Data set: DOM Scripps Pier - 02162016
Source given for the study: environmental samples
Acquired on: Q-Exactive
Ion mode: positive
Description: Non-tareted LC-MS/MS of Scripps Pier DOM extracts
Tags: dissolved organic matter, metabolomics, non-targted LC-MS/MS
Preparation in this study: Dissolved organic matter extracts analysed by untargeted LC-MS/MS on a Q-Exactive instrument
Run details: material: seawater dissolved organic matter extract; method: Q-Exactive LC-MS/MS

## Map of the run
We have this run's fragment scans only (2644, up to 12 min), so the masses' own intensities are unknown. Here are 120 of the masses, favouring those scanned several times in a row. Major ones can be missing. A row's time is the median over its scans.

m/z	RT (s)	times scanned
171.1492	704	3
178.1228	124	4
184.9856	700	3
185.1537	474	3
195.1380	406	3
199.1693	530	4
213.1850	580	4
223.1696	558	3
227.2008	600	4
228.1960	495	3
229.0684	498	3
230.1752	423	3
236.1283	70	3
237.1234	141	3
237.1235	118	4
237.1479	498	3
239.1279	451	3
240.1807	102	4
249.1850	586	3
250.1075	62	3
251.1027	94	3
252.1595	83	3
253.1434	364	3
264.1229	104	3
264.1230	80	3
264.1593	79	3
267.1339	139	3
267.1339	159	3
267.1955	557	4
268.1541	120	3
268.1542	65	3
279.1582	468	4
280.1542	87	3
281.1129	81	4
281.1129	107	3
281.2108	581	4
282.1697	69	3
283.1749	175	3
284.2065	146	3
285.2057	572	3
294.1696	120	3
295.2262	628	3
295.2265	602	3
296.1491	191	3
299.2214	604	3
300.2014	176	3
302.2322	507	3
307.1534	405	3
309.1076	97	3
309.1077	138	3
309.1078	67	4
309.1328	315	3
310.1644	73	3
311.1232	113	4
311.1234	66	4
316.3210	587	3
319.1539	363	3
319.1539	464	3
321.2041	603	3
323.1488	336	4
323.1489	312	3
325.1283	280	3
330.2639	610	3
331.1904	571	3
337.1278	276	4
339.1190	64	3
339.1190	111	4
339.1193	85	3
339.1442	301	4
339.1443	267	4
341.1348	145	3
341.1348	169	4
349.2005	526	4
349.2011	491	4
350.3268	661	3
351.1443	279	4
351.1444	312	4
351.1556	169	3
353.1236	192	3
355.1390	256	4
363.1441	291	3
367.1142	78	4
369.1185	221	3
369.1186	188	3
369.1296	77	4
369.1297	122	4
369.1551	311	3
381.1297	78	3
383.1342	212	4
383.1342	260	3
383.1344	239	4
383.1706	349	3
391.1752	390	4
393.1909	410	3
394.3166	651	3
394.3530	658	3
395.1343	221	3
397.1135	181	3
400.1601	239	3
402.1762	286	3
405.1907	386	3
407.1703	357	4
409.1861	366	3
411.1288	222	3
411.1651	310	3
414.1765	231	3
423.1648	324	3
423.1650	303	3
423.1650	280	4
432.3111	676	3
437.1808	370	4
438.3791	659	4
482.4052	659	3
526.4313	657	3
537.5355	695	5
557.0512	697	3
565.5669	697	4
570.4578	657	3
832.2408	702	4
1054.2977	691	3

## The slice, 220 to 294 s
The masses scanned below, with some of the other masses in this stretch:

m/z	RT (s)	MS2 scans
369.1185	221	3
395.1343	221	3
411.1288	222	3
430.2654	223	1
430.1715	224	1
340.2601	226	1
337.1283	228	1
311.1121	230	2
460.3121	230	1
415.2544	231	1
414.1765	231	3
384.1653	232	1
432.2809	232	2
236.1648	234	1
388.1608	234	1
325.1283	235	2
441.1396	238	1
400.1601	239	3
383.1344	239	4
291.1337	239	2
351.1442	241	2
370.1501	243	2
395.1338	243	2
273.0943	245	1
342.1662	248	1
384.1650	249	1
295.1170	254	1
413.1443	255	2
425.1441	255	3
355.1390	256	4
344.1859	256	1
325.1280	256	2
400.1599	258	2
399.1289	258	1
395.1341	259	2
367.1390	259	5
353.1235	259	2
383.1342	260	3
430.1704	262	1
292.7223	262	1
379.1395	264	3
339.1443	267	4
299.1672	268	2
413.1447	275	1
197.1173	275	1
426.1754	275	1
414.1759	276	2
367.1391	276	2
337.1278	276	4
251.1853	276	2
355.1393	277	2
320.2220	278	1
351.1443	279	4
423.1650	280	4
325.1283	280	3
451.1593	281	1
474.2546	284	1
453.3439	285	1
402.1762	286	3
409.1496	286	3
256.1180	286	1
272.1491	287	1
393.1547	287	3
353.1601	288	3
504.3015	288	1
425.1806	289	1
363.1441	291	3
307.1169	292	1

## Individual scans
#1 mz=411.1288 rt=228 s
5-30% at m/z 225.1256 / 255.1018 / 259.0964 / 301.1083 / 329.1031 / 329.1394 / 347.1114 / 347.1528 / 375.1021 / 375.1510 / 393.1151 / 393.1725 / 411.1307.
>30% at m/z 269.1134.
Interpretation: Best ion formula, uncertain: C19H23O10+. A better scan would help confirm this.

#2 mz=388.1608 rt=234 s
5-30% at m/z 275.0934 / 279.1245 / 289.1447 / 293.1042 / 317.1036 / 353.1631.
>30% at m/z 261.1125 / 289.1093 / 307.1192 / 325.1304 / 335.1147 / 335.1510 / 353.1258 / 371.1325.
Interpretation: Best ion formula, uncertain: C17H26NO9+. This ion alone may not settle the call.

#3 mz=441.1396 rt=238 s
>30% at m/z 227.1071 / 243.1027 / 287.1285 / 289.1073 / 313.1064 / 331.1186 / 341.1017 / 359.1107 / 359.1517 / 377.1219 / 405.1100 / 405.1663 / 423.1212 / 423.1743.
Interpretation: Likely formula C20H24O11 ([M+H]+, ion C20H25O11+). Likely class: Prenol lipids.
Fragment ions: 227.1071 C15H15O2+; 243.1027 C15H15O3+; 287.1285 C17H19O4+; 289.1073 C16H17O5+; 313.1064 C18H17O5+; 331.1186 C18H19O6+; 341.1017 C19H17O6+

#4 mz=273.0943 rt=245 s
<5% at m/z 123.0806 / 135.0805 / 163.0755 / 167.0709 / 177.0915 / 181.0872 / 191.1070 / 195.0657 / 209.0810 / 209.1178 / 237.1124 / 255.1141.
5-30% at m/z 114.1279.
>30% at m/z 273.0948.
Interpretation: Best ion formula, uncertain: C10H18NaO7+. This ion alone may not settle the call.

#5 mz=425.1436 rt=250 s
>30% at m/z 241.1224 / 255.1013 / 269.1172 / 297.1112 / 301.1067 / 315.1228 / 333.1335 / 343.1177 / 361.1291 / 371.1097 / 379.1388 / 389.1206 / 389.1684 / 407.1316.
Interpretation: Losses from the precursor: CH2O2 to 379.1388.

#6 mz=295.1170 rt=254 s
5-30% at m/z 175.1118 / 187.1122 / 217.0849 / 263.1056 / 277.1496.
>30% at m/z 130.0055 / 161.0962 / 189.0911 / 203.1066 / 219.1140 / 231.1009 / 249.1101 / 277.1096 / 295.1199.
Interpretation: Losses from the precursor: CH2O2 + H2O to 231.1009.

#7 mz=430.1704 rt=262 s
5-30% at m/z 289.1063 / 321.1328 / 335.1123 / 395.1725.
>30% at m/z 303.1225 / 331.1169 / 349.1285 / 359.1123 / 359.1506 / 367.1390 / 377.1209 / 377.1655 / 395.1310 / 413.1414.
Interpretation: Likely formula C19H24O10 ([M+NH4]+, ion C19H28NO10+).
Fragment ions: 303.1225 C17H19O5+; 321.1328 C17H21O6+; 331.1169 C18H19O6+; 335.1123 C17H19O7+; 349.1285 C18H21O7+; 359.1123 C19H19O7+; 367.1390 C18H23O8+

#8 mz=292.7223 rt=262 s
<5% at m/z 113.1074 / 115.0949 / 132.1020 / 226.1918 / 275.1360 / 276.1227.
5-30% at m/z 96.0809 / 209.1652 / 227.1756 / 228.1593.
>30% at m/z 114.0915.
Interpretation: Not annotated.

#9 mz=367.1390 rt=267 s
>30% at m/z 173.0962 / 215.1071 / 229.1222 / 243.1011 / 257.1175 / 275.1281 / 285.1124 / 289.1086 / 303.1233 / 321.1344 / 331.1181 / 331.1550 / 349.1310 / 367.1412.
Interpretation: Ion formula C18H23O8+; adduct and structure open. Possibly formed in the source.
Fragment ions: 173.0962 C12H13O+; 215.1071 C14H15O2+; 229.1222 C15H17O2+; 243.1011 C15H15O3+; 257.1175 C16H17O3+; 275.1281 C16H19O4+; 285.1124 C17H17O4+; 303.1233 C17H19O5+; 321.1344 C17H21O6+; 331.1181 C18H19O6+; 367.1412 C18H23O8+ (precursor)

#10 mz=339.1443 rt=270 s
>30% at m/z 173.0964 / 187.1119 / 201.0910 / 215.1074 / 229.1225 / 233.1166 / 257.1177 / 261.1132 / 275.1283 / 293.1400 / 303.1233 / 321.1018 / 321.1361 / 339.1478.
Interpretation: Losses from the precursor: 2 H2O to 303.1233, CH2O2 to 293.1400, CH2O2 + H2O to 275.1283.

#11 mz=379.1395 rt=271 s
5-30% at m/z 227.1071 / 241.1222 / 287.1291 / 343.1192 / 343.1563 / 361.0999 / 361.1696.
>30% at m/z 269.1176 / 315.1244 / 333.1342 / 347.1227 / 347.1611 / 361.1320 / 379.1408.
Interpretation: Ion formula C19H23O8+; adduct and structure open.
Fragment ions: 227.1071 C15H15O2+; 241.1222 C16H17O2+; 269.1176 C17H17O3+; 287.1291 C17H19O4+; 333.1342 C18H21O6+; 343.1192 C19H19O6+; 379.1408 C19H23O8+ (precursor)

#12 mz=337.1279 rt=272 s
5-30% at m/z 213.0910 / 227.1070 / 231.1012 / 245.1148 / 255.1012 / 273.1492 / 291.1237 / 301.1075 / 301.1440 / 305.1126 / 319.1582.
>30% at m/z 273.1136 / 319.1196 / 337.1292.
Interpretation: Ion formula C17H21O7+; adduct and structure open.
Fragment ions: 213.0910 C14H13O2+; 227.1070 C15H15O2+; 231.1012 C14H15O3+; 255.1012 C16H15O3+; 291.1237 C16H19O5+; 301.1075 C17H17O5+; 337.1292 C17H21O7+ (precursor)

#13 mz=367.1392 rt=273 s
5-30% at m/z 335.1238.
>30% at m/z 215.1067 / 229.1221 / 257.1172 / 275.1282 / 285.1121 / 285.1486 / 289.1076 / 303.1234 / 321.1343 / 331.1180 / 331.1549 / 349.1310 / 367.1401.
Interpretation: Likely formula C18H22O8 ([M+H]+, ion C18H23O8+).
Fragment ions: 215.1067 C14H15O2+; 229.1221 C15H17O2+; 257.1172 C16H17O3+; 275.1282 C16H19O4+; 285.1121 C17H17O4+; 289.1076 C16H17O5+; 303.1234 C17H19O5+; 321.1343 C17H21O6+; 331.1180 C18H19O6+; 367.1401 C18H23O8+ (precursor)

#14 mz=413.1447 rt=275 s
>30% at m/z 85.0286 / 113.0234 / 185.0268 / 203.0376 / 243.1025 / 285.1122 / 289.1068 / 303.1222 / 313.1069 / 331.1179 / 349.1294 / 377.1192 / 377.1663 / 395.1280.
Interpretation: Likely formula C19H24O10 ([M+H]+, ion C19H25O10+).
Fragment ions: 85.0286 C4H5O2+; 113.0234 C5H5O3+; 243.1025 C15H15O3+; 285.1122 C17H17O4+; 289.1068 C16H17O5+; 303.1222 C17H19O5+; 313.1069 C18H17O5+; 331.1179 C18H19O6+; 349.1294 C18H21O7+

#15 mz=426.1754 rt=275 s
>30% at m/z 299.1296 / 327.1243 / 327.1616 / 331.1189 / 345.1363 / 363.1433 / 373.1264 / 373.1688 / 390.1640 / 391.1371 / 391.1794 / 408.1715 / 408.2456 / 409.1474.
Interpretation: Ion formula C20H28NO9+; adduct and structure open. This ion alone may not settle the call.

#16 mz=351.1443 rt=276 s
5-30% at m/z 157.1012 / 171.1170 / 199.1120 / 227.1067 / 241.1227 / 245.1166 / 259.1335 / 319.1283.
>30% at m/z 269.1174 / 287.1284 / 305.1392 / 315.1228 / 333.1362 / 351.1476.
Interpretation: Losses from the precursor: 2 H2O to 315.1228, CH2O2 to 305.1392, CH2O2 + H2O to 287.1284. Small ions: 171.1170 C13H15+, 157.1012 C12H13+.

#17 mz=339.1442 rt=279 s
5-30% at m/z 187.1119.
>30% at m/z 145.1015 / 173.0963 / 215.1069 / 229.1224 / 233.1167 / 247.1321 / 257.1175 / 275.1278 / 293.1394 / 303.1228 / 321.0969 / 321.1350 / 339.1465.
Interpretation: Losses from the precursor: H2O to 321.1350, 2 H2O to 303.1228, CH2O2 to 293.1394, CH2O2 + H2O to 275.1278. Small ions: 145.1015 C11H13+.

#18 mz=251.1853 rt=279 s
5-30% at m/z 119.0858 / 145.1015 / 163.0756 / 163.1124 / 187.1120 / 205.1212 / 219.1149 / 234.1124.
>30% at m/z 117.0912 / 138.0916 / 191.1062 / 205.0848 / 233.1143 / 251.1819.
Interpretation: Ion formula C12H27O5+; adduct and structure open. A better scan would help confirm this. Much of the strong signal is not assigned to this ion.

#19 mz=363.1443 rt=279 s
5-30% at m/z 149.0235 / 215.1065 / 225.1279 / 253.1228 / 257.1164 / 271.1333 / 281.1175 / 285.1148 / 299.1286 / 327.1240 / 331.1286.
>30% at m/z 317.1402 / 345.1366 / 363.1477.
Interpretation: Losses from the precursor: 2 H2O to 327.1240, CH2O2 to 317.1402, CH2O2 + H2O to 299.1286.

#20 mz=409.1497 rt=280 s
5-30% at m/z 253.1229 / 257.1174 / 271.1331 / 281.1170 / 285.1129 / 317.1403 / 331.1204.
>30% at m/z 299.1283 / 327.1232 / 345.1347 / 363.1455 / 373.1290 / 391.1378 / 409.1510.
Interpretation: Tentatively Eurycomanone, C=C1C(O)C2(O)OCC34C(CC5C(C)=CC(=O)C(O)C5(C)C23)OC(=O)C(O)C14O or a related isomer (C20H24O9, [M+H]+).
Fragment ions: 253.1229 C17H17O2+; 257.1174 C16H17O3+; 271.1331 C17H19O3+; 281.1170 C18H17O3+; 285.1129 C17H17O4+; 299.1283 C18H19O4+; 327.1232 C19H19O5+; 345.1347 C19H21O6+; 363.1455 C19H23O7+; 373.1290 C20H21O7+; 391.1378 C20H23O8+; 409.1510 C20H25O9+ (precursor)
Structure candidates for C20H24O9 [M+H]+, most likely first: Eurycomanone, C=C1C(O)C2(O)OCC34C(CC5C(C)=CC(=O)C(O)C5(C)C23)OC(=O)C(O)C14O 0.19; CC1C(=O)OC2C(O)C34C5CC(C(C)(C)C)C36CC(=O)OC6OC4(C(=O)O5)C12O 0.09; CC1=CC(=O)C(O)C2(C)C1CC1OC(=O)C(O)C3(O)C(C)C4(O)C(=O)OCC13C42 0.07; something else 0.65

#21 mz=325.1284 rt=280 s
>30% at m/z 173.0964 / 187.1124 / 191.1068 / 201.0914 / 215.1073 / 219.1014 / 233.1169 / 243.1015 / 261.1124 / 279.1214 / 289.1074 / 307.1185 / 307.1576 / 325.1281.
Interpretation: Likely formula C16H20O7 ([M+H]+, ion C16H21O7+).
Fragment ions: 173.0964 C12H13O+; 187.1124 C13H15O+; 191.1068 C12H15O2+; 201.0914 C13H13O2+; 215.1073 C14H15O2+; 219.1014 C13H15O3+; 233.1169 C14H17O3+; 243.1015 C15H15O3+; 261.1124 C15H17O4+; 289.1074 C16H17O5+; 307.1185 C16H19O6+; 325.1281 C16H21O7+ (precursor)

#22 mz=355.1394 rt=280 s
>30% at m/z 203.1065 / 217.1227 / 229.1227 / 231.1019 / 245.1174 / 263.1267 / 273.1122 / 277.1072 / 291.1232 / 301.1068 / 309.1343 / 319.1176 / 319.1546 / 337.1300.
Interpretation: Losses from the precursor: H2O to 337.1300, 2 H2O to 319.1176, CH2O2 to 309.1343, CH2O2 + H2O to 291.1232.

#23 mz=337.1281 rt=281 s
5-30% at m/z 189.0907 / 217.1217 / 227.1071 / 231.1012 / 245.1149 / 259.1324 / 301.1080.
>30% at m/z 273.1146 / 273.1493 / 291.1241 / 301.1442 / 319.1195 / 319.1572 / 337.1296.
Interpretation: Ion formula C17H21O7+; adduct and structure open.
Fragment ions: 189.0907 C12H13O2+; 217.1217 C14H17O2+; 227.1071 C15H15O2+; 231.1012 C14H15O3+; 259.1324 C16H19O3+; 291.1241 C16H19O5+; 301.1080 C17H17O5+; 337.1296 C17H21O7+ (precursor)

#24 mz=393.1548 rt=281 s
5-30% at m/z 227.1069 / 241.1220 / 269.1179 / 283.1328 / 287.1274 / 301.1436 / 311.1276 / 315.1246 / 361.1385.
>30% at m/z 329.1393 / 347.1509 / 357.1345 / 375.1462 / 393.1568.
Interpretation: Likely formula C20H24O8 ([M+H]+, ion C20H25O8+).
Fragment ions: 227.1069 C15H15O2+; 241.1220 C16H17O2+; 269.1179 C17H17O3+; 283.1328 C18H19O3+; 287.1274 C17H19O4+; 301.1436 C18H21O4+; 311.1276 C19H19O4+; 329.1393 C19H21O5+; 357.1345 C20H21O6+; 393.1568 C20H25O8+ (precursor)

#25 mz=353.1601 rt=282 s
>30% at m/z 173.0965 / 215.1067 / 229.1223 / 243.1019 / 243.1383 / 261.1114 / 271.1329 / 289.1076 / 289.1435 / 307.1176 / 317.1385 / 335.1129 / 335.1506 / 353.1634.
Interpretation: Losses from the precursor: H2O to 335.1506, 2 H2O to 317.1385, C2H6O to 307.1176, CH2O2 + H2O to 289.1435.

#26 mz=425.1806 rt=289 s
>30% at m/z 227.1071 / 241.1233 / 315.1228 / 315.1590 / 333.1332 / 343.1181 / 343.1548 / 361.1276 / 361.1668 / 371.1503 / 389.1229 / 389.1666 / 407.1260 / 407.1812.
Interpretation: Best ion formula, uncertain: C21H29O9+. This ion alone may not settle the call.
Fragment ions: 227.1071 C15H15O2+; 241.1233 C16H17O2+; 315.1228 C18H19O5+; 315.1590 C19H23O4+; 333.1332 C18H21O6+; 343.1181 C19H19O6+; 343.1548 C20H23O5+; 361.1276 C19H21O7+; 371.1503 C21H23O6+

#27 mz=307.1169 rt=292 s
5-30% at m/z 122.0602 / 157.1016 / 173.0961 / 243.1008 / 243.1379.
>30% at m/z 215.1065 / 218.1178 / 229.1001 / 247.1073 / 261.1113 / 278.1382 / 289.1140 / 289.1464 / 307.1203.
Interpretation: Losses from the precursor: CH2O2 to 261.1113, CH2O2 + H2O to 243.1008. Small ions: 157.1016 C12H13+, 122.0602 C7H8NO+.

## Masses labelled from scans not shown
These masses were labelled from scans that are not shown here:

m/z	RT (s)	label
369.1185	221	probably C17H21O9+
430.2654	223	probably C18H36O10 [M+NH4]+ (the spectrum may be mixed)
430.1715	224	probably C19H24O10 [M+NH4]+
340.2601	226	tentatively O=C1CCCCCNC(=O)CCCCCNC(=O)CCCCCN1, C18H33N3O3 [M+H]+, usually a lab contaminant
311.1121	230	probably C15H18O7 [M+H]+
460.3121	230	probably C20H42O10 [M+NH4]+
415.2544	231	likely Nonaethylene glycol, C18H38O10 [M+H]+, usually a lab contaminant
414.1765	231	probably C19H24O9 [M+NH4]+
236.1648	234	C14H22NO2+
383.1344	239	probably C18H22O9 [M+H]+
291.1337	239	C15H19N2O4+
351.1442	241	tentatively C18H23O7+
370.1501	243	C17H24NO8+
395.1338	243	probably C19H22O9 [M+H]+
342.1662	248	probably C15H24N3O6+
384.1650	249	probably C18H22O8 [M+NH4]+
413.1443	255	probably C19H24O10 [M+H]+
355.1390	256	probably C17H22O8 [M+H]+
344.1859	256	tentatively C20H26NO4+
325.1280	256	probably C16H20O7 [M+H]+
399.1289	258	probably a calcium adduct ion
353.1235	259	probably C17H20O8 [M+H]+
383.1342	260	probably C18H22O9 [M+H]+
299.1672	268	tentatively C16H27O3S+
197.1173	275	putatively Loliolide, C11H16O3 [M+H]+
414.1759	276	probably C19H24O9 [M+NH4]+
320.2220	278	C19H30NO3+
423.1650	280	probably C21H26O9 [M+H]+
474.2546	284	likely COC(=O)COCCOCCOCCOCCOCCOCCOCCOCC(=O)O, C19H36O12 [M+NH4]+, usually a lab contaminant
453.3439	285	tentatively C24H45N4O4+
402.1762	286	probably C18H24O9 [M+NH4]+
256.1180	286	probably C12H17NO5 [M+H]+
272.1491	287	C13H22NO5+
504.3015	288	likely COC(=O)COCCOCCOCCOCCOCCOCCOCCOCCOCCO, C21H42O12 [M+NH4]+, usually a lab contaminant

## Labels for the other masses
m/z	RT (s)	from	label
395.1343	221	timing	probably [M+H-H2O]+ of the molecule that gives 430.1715 (C19H24O10)
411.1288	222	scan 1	tentatively C19H23O10+
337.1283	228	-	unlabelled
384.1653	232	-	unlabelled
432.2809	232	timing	probably [M+NH4]+ of the molecule that gives 415.2544 (likely Nonaethylene glycol), usually a lab contaminant
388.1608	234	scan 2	tentatively C17H26NO9+
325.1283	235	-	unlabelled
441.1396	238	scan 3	probably C20H24O11 [M+H]+
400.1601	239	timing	probably [M+NH4]+ of the molecule that gives 383.1344 (C18H22O9)
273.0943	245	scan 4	tentatively C10H18NaO7+
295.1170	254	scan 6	unlabelled
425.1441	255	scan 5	unlabelled
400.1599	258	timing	probably [M+NH4]+ of the molecule that gives 383.1342 (C18H22O9)
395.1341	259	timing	probably [M+H-H2O]+ of the molecule that gives 430.1704 (C19H24O10)
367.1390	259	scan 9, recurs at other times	C18H23O8+ (perhaps background, or a peak's tail)
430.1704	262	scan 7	probably C19H24O10 [M+NH4]+
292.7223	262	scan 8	unlabelled
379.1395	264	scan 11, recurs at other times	C19H23O8+ (perhaps background, or a peak's tail)
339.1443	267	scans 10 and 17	unlabelled
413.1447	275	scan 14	probably C19H24O10 [M+H]+
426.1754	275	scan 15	probably C20H28NO9+
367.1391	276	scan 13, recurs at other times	probably C18H22O8 [M+H]+ (perhaps background, or a peak's tail)
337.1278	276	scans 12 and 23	C17H21O7+
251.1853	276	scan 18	probably C12H27O5+ (the spectrum may be mixed)
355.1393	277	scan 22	unlabelled
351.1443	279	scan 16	unlabelled
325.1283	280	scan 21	probably C16H20O7 [M+H]+
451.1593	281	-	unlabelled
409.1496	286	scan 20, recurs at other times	tentatively Eurycomanone or an isomer, C20H24O9 [M+H]+ (perhaps background, or a peak's tail)
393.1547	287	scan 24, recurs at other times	probably C20H24O8 [M+H]+ (perhaps background, or a peak's tail)
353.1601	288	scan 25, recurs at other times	unlabelled (perhaps background, or a peak's tail)
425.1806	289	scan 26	tentatively C21H29O9+
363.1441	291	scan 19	unlabelled
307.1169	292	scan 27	unlabelled

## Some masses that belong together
- At 224 s, 2 masses probably come from one molecule, C19H24O10: 430.1715 [M+NH4]+ and 395.1343 [M+H-H2O]+.
- At 231 s, 2 masses probably come from one molecule, likely Nonaethylene glycol (C18H38O10), usually a lab contaminant: 415.2544 [M+H]+ and 432.2809 [M+NH4]+.
- At 239 s, 2 masses probably come from one molecule, C18H22O9: 383.1344 [M+H]+ and 400.1601 [M+NH4]+.
- At 260 s, 2 masses probably come from one molecule, C18H22O9: 383.1342 [M+H]+ and 400.1599 [M+NH4]+.
- At 262 s, 2 masses probably come from one molecule, C19H24O10: 430.1704 [M+NH4]+ and 395.1341 [M+H-H2O]+.